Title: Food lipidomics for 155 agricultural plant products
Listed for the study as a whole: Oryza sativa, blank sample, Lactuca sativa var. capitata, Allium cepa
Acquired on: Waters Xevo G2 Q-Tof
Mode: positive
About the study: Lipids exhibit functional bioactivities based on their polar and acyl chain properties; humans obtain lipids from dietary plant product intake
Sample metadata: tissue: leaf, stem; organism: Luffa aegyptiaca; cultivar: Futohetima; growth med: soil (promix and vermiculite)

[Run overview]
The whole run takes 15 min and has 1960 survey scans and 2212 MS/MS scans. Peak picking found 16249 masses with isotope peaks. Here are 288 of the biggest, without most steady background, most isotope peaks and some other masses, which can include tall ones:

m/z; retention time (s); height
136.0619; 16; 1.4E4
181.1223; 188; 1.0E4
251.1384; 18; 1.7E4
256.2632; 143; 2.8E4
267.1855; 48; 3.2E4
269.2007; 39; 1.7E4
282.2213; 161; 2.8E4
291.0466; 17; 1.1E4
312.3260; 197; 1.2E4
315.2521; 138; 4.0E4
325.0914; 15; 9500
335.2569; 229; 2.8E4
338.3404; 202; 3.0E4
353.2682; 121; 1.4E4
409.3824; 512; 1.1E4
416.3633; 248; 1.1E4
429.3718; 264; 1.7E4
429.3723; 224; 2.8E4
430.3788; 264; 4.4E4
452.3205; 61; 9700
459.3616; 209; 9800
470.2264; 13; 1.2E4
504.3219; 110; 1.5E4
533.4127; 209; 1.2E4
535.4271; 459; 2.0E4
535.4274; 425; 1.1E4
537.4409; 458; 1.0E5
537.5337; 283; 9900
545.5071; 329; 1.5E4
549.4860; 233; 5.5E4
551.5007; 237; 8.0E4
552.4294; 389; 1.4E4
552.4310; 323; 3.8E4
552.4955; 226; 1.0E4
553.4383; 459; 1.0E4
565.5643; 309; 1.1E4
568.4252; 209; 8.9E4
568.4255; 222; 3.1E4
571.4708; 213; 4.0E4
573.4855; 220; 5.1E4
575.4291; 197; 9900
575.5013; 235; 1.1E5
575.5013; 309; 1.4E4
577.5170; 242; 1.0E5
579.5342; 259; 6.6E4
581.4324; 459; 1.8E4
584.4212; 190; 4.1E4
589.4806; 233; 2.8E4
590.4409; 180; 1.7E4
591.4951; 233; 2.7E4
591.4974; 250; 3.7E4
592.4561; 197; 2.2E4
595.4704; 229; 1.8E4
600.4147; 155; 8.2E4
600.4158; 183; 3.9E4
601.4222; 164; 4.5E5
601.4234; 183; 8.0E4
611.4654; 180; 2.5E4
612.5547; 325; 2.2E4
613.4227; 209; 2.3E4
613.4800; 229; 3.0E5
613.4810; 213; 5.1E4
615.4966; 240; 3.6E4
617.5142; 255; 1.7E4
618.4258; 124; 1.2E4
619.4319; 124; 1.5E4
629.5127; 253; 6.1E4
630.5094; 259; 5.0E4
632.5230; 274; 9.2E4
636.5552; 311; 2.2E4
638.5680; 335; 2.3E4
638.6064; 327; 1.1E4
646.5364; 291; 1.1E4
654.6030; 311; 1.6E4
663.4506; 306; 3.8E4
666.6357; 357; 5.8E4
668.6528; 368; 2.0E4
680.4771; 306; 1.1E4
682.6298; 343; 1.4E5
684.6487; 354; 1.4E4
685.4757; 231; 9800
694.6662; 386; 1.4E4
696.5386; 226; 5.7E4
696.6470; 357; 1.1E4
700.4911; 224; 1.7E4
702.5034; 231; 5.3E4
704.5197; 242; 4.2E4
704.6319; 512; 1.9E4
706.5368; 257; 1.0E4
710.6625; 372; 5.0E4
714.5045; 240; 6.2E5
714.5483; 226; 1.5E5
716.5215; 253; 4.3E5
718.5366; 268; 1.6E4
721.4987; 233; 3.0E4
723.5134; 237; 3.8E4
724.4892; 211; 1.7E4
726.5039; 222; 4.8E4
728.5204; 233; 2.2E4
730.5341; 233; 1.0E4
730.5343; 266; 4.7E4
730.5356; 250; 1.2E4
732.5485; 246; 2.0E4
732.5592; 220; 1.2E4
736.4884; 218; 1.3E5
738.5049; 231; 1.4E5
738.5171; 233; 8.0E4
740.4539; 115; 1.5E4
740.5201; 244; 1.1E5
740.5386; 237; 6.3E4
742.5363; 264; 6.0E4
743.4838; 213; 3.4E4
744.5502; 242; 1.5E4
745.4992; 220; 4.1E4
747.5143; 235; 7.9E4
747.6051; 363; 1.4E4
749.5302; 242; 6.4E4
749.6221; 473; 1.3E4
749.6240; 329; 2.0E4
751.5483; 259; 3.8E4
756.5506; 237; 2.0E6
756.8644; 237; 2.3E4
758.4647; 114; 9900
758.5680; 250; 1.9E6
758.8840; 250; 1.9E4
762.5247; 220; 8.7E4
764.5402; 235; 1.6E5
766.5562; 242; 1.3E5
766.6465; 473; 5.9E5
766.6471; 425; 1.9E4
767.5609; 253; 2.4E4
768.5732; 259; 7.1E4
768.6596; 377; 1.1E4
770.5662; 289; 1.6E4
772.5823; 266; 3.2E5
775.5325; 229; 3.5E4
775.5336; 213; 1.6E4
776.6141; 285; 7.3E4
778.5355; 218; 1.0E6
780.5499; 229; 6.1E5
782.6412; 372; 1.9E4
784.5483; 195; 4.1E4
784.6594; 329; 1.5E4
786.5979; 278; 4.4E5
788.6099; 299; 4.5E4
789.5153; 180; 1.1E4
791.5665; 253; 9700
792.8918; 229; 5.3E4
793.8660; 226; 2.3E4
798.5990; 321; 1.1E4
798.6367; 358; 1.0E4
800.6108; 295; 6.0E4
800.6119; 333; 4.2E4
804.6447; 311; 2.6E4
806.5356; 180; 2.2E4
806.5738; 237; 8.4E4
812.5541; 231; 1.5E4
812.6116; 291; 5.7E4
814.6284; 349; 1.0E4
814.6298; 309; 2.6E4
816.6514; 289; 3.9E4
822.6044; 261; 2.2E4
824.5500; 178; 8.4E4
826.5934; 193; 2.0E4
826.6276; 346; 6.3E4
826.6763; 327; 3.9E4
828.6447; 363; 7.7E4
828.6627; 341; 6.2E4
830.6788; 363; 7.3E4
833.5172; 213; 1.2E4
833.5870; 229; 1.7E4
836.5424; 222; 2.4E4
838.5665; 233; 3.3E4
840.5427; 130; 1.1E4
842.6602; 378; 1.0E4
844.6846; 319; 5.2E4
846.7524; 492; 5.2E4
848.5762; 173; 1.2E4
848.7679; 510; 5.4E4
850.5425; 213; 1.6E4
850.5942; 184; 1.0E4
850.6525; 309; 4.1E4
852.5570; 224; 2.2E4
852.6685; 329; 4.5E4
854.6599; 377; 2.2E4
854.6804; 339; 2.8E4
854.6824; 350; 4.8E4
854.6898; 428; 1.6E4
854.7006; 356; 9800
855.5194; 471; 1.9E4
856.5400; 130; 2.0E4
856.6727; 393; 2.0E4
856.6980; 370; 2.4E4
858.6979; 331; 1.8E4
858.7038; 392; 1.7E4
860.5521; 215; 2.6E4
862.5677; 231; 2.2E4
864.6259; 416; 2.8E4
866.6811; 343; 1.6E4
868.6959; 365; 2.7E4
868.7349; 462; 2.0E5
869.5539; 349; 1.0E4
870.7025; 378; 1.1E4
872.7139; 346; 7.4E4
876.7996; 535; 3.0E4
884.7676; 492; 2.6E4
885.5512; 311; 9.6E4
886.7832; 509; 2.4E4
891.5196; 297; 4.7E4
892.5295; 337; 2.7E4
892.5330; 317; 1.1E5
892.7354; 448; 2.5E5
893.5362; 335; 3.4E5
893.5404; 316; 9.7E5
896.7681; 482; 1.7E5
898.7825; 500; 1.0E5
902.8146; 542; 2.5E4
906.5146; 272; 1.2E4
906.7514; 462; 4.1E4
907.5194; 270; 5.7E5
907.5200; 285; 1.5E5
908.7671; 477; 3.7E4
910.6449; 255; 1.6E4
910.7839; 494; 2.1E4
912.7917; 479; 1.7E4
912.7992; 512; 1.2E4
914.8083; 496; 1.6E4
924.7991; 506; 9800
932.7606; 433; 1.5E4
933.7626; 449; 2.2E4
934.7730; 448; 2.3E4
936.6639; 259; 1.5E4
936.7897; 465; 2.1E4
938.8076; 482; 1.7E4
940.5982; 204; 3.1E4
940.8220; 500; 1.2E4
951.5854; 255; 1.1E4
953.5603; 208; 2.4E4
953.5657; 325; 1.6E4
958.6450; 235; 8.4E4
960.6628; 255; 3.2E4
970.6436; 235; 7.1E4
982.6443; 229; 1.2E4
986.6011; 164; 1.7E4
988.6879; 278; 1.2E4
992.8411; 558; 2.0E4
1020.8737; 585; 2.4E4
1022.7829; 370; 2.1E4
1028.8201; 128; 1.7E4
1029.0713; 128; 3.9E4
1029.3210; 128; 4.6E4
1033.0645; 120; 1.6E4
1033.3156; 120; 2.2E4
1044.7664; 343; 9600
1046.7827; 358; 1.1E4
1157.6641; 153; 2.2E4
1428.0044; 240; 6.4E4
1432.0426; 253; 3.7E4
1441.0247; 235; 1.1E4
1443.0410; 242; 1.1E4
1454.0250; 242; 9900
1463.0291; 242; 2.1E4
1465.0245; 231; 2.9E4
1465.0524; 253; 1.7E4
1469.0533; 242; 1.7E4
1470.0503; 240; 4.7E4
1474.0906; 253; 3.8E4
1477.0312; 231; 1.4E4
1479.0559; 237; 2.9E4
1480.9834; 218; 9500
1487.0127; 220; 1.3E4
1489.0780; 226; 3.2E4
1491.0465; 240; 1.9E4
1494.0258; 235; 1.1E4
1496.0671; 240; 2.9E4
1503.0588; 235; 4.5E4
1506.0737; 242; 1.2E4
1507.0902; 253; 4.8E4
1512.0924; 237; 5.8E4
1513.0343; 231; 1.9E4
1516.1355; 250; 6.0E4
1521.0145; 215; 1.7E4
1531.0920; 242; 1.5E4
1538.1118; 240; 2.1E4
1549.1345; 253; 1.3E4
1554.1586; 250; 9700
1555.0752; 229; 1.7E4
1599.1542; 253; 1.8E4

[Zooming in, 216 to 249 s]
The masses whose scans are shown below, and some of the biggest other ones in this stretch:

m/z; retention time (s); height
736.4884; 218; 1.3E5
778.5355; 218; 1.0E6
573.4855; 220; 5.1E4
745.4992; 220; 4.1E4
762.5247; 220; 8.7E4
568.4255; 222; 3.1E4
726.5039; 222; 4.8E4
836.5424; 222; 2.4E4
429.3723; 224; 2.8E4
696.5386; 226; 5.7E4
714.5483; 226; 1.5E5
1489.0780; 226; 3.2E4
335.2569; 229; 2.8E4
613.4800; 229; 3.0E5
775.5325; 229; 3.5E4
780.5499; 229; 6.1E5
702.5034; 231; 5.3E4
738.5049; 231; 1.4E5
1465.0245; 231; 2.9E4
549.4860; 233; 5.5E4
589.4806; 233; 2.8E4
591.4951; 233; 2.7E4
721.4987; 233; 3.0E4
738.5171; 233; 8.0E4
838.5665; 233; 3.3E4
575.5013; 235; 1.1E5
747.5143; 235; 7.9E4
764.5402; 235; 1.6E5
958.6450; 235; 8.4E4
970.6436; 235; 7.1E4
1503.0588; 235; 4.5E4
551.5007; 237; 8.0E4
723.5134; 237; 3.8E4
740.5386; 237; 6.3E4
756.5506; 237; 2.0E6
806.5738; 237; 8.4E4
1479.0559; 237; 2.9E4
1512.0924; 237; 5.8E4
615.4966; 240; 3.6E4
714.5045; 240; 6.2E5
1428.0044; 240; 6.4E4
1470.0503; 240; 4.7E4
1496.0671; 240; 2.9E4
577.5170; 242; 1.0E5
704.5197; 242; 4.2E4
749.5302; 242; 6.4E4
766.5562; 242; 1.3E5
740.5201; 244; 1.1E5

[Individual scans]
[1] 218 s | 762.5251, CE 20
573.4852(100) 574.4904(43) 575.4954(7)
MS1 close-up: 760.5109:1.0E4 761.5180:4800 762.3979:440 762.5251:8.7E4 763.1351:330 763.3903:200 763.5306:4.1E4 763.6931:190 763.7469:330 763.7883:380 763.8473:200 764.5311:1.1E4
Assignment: PG 34:3, C40H73O10P, [M+NH4]+; phosphatidylglycerol (or its isomer BMP) by its class-specific fragments.
Peaks: 573.4852 C37H65O4+

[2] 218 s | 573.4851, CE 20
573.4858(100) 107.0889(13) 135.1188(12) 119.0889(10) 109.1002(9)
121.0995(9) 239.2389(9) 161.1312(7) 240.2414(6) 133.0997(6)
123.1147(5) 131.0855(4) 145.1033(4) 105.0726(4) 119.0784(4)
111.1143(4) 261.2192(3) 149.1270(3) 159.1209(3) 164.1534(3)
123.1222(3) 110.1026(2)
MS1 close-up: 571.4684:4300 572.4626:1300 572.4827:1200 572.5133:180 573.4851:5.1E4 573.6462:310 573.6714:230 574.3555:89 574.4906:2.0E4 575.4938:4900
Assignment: Elutes with scan 1, whose fragments include this mass, so it may be a piece formed before the scan. From this scan alone: Best ion formula, uncertain: C37H65O4+. A better scan would help confirm this.

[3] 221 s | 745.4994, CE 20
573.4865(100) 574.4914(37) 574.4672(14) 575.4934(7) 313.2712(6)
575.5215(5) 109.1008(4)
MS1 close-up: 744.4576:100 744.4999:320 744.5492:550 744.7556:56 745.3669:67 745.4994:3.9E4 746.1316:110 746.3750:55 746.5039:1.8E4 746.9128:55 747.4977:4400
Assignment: Appears at about the same time as scan 1, and together they fit one molecule, C40H73O10P, as [M+NH4]+ there and [M+H]+ here. The ion is then C40H74O10P+.
Peaks: 575.5215 C34H71O6+; 573.4865 C37H65O4+; 109.1008 C8H13+

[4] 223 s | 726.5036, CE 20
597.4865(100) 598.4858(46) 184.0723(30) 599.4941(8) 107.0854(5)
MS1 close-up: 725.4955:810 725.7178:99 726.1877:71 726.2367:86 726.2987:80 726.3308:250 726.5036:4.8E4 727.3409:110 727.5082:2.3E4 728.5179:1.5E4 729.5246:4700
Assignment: Ion formula C40H73NO8P+; adduct and structure open.

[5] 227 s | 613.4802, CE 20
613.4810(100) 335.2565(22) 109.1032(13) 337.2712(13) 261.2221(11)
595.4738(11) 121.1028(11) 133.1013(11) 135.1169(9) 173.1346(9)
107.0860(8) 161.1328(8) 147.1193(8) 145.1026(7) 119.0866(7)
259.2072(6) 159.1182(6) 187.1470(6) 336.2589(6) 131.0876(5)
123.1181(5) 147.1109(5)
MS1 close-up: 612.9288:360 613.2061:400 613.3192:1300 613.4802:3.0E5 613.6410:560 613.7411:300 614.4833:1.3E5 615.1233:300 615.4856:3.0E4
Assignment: Ion formula C39H65O5+; adduct and structure open. A better scan would help confirm this.

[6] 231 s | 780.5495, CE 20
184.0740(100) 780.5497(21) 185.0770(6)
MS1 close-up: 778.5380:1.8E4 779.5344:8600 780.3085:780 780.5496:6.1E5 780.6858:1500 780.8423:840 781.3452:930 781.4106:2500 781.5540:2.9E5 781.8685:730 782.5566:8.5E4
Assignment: Likely formula C44H78NO8P ([M+H]+, ion C44H79NO8P+). (p = 0.99). Likely class: Glycerophospholipids.
Peaks: 780.5497 precursor; 184.0740 C5H15NO4P+

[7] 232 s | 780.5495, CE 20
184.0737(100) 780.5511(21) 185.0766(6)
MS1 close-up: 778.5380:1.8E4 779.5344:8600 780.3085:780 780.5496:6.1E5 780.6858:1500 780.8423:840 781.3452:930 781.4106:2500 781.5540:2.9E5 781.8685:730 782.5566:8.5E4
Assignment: Likely formula C44H78NO8P ([M+H]+, ion C44H79NO8P+). (p = 1.00). Likely class: Glycerophospholipids.
Peaks: 780.5511 precursor; 184.0737 C5H15NO4P+

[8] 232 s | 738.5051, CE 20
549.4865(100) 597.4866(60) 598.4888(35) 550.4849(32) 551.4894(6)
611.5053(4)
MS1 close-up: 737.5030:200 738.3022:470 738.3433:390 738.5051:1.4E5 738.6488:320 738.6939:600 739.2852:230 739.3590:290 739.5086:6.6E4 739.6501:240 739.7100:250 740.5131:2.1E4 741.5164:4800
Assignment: Fragments are those of a phosphatidylethanolamine. Mass fits PE 36:5, C41H72NO8P, as [M+H]+.
Peaks: 611.5053 C40H67O4+; 550.4849 C34H64NO4+; 549.4865 C35H65O4+

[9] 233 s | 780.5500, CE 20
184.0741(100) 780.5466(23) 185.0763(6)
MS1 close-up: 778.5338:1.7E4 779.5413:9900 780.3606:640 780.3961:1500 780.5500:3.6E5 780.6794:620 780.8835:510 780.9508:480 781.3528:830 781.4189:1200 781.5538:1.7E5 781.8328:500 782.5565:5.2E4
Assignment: Likely formula C44H78NO8P ([M+H]+, ion C44H79NO8P+). (p = 1.00). Likely class: Glycerophospholipids.
Peaks: 780.5466 precursor; 184.0741 C5H15NO4P+

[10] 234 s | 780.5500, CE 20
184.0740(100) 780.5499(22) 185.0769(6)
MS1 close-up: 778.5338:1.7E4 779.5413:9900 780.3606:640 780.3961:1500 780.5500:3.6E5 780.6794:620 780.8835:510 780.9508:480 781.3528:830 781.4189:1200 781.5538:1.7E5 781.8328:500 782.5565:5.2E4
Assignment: Likely formula C44H78NO8P ([M+H]+, ion C44H79NO8P+). (p = 1.00). Likely class: Glycerophospholipids.
Peaks: 780.5499 precursor; 184.0740 C5H15NO4P+

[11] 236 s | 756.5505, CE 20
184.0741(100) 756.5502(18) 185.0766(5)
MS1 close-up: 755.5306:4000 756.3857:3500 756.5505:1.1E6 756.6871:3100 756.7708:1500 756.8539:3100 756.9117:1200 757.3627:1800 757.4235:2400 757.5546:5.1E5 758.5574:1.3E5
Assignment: Likely formula C42H78NO8P ([M+H]+, ion C42H79NO8P+). (p = 0.98). Likely class: Glycerophospholipids.
Peaks: 756.5502 precursor; 184.0741 C5H15NO4P+

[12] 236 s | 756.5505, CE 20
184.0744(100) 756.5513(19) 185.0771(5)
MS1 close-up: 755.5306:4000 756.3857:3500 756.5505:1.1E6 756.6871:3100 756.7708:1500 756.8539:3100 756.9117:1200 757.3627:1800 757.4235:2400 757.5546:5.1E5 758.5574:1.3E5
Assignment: Lipid: PC 34:3 (C42H78NO8P, [M+H]+).
Peaks: 756.5513 precursor; 184.0744 C5H15NO4P+

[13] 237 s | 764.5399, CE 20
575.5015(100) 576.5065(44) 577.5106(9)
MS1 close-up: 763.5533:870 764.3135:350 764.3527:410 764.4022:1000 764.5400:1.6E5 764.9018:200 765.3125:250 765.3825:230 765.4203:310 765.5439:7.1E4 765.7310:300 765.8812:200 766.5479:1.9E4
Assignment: Lipid: PG 34:2 (C40H75O10P, [M+NH4]+).
Peaks: 575.5015 C37H67O4+

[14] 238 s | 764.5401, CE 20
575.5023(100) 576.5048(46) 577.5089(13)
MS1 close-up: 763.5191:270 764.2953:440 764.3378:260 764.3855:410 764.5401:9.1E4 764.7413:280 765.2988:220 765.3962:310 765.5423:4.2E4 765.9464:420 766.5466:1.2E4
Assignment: phosphatidylglycerol (or its isomer BMP); PG 34:2; C40H75O10P; [M+NH4]+. Only the total of carbons and double bonds is known.
Peaks: 575.5023 C37H67O4+

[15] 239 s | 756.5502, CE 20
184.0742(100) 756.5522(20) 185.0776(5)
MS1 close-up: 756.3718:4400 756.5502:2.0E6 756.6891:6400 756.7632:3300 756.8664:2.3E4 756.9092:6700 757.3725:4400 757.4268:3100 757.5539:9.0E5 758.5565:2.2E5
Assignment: Likely formula C42H78NO8P ([M+H]+, ion C42H79NO8P+). (p = 0.98). Likely class: Glycerophospholipids.
Peaks: 756.5522 precursor; 184.0742 C5H15NO4P+

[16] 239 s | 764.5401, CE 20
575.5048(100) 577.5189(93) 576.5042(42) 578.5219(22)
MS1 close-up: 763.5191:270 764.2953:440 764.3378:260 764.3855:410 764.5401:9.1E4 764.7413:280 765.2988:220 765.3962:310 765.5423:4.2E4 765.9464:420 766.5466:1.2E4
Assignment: [M+NH4]+ of PG 34:2, C40H75O10P (rule-based lipid annotation). Sum composition; the individual chains are not resolved.
Peaks: 577.5189 C37H69O4+; 575.5048 C37H67O4+

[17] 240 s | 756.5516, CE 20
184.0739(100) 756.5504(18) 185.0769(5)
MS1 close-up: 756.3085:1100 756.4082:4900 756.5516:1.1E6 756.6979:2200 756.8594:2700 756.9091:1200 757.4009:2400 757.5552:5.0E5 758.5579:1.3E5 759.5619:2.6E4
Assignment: Likely formula C42H78NO8P ([M+H]+, ion C42H79NO8P+). (p = 0.98). Likely class: Glycerophospholipids.
Peaks: 756.5504 precursor; 184.0739 C5H15NO4P+

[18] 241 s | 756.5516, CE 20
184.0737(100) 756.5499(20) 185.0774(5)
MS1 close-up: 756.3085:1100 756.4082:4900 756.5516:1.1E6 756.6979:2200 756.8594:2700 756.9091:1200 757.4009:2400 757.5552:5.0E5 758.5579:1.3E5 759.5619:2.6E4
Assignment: Likely formula C42H78NO8P ([M+H]+, ion C42H79NO8P+). (p = 0.98). Likely class: Glycerophospholipids.
Peaks: 756.5499 precursor; 184.0737 C5H15NO4P+

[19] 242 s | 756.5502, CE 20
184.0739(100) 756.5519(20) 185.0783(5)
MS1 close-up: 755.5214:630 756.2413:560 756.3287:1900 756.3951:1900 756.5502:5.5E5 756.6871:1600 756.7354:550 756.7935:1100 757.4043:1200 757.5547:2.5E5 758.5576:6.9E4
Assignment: Likely formula C42H78NO8P ([M+H]+, ion C42H79NO8P+). (p = 0.98). Likely class: Glycerophospholipids.
Peaks: 756.5519 precursor; 184.0739 C5H15NO4P+

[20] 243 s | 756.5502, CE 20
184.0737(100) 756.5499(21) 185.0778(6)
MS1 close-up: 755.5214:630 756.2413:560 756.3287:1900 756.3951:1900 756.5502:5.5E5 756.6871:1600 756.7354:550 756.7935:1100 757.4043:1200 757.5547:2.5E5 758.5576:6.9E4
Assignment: Likely formula C42H78NO8P ([M+H]+, ion C42H79NO8P+). (p = 0.98). Likely class: Glycerophospholipids.
Peaks: 756.5499 precursor; 184.0737 C5H15NO4P+

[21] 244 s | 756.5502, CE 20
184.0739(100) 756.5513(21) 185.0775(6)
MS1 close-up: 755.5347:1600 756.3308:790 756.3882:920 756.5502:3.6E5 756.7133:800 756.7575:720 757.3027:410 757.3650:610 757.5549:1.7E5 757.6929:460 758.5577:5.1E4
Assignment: Likely formula C42H78NO8P ([M+H]+, ion C42H79NO8P+). (p = 0.98). Likely class: Glycerophospholipids.
Peaks: 756.5513 precursor; 184.0739 C5H15NO4P+

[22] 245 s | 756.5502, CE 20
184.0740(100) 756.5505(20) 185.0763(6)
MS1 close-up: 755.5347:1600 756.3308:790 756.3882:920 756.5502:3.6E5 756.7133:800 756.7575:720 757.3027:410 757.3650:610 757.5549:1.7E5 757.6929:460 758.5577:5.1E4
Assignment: Likely formula C42H78NO8P ([M+H]+, ion C42H79NO8P+). (p = 0.98). Likely class: Glycerophospholipids.
Peaks: 756.5505 precursor; 184.0740 C5H15NO4P+

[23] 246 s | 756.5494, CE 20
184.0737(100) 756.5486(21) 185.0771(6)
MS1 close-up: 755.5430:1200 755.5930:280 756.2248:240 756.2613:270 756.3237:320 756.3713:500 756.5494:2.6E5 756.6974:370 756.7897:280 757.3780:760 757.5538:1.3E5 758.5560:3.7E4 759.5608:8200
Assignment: Likely formula C42H78NO8P ([M+H]+, ion C42H79NO8P+). (p = 0.98). Likely class: Glycerophospholipids.
Peaks: 756.5486 precursor; 184.0737 C5H15NO4P+

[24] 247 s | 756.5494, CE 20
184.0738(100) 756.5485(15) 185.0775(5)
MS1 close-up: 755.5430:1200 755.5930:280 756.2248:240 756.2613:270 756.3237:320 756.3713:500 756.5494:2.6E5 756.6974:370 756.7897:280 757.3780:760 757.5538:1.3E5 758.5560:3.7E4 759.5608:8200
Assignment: Likely formula C42H78NO8P ([M+H]+, ion C42H79NO8P+). (p = 0.98). Likely class: Glycerophospholipids.
Peaks: 756.5485 precursor; 184.0738 C5H15NO4P+

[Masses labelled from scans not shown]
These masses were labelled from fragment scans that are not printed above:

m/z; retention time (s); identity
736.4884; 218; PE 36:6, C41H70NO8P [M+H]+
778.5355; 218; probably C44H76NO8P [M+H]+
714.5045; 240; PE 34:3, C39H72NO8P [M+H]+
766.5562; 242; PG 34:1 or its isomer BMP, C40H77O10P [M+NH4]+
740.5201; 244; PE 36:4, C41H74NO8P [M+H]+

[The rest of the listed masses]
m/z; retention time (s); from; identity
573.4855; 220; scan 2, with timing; C37H65O4+, probably an in-source fragment of the molecule that gives 762.5247 (PG 34:3 or its isomer BMP)
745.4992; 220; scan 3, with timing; probably [M+H]+ of the molecule that gives 762.5247 (PG 34:3 or its isomer BMP)
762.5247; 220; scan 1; PG 34:3 or its isomer BMP, C40H73O10P [M+NH4]+
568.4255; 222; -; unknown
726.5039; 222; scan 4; probably C40H73NO8P+
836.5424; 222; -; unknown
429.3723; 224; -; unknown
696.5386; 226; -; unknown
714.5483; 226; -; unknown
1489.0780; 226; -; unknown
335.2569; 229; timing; probably an in-source fragment of the molecule that gives 613.4800 (C39H65O5+)
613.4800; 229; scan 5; probably C39H65O5+
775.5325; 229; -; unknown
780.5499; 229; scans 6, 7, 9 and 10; probably C44H78NO8P [M+H]+
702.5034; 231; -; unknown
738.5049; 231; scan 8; PE 36:5, C41H72NO8P [M+H]+
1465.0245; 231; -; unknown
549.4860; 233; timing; probably an in-source fragment of the molecule that gives 738.5049 (PE 36:5)
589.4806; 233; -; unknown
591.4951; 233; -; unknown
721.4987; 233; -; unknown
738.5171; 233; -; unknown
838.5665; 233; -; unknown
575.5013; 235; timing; probably an in-source fragment of the molecule that gives 764.5402 (PG 34:2 or its isomer BMP)
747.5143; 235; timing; probably [M+H]+ of the molecule that gives 764.5402 (PG 34:2 or its isomer BMP)
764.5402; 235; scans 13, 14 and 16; PG 34:2 or its isomer BMP, C40H75O10P [M+NH4]+
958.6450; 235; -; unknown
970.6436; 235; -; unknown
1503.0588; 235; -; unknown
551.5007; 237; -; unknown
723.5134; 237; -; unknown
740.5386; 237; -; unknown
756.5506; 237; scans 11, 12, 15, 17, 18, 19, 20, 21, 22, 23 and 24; PC 34:3, C42H78NO8P [M+H]+
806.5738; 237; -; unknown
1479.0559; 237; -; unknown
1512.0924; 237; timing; probably [2M+H]+ of the molecule that gives 756.5506 (PC 34:3)
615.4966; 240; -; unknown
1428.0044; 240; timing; probably [2M+H]+ of the molecule that gives 714.5045 (PE 34:3)
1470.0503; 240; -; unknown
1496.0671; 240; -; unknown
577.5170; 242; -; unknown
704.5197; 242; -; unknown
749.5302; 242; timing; probably [M+H]+ of the molecule that gives 766.5562 (PG 34:1 or its isomer BMP)

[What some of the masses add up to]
- At 220 s, 3 masses probably come from one molecule, PG 34:3 or its isomer BMP (C40H73O10P): 762.5247 [M+NH4]+, 745.4992 [M+H]+ and 573.4855 fragment.
- At 231 s, 2 masses probably come from one molecule, PE 36:5 (C41H72NO8P): 738.5049 [M+H]+ and 549.4860 fragment.
- At 235 s, 3 masses probably come from one molecule, PG 34:2 or its isomer BMP (C40H75O10P): 764.5402 [M+NH4]+, 747.5143 [M+H]+ and 575.5013 fragment.
- At 237 s, 2 masses probably come from one molecule, PC 34:3 (C42H78NO8P): 756.5506 [M+H]+ and 1512.0924 [2M+H]+.
- At 240 s, 2 masses probably come from one molecule, PE 34:3 (C39H72NO8P): 714.5045 [M+H]+ and 1428.0044 [2M+H]+.
- At 242 s, 2 masses probably come from one molecule, PG 34:1 or its isomer BMP (C40H77O10P): 766.5562 [M+NH4]+ and 749.5302 [M+H]+.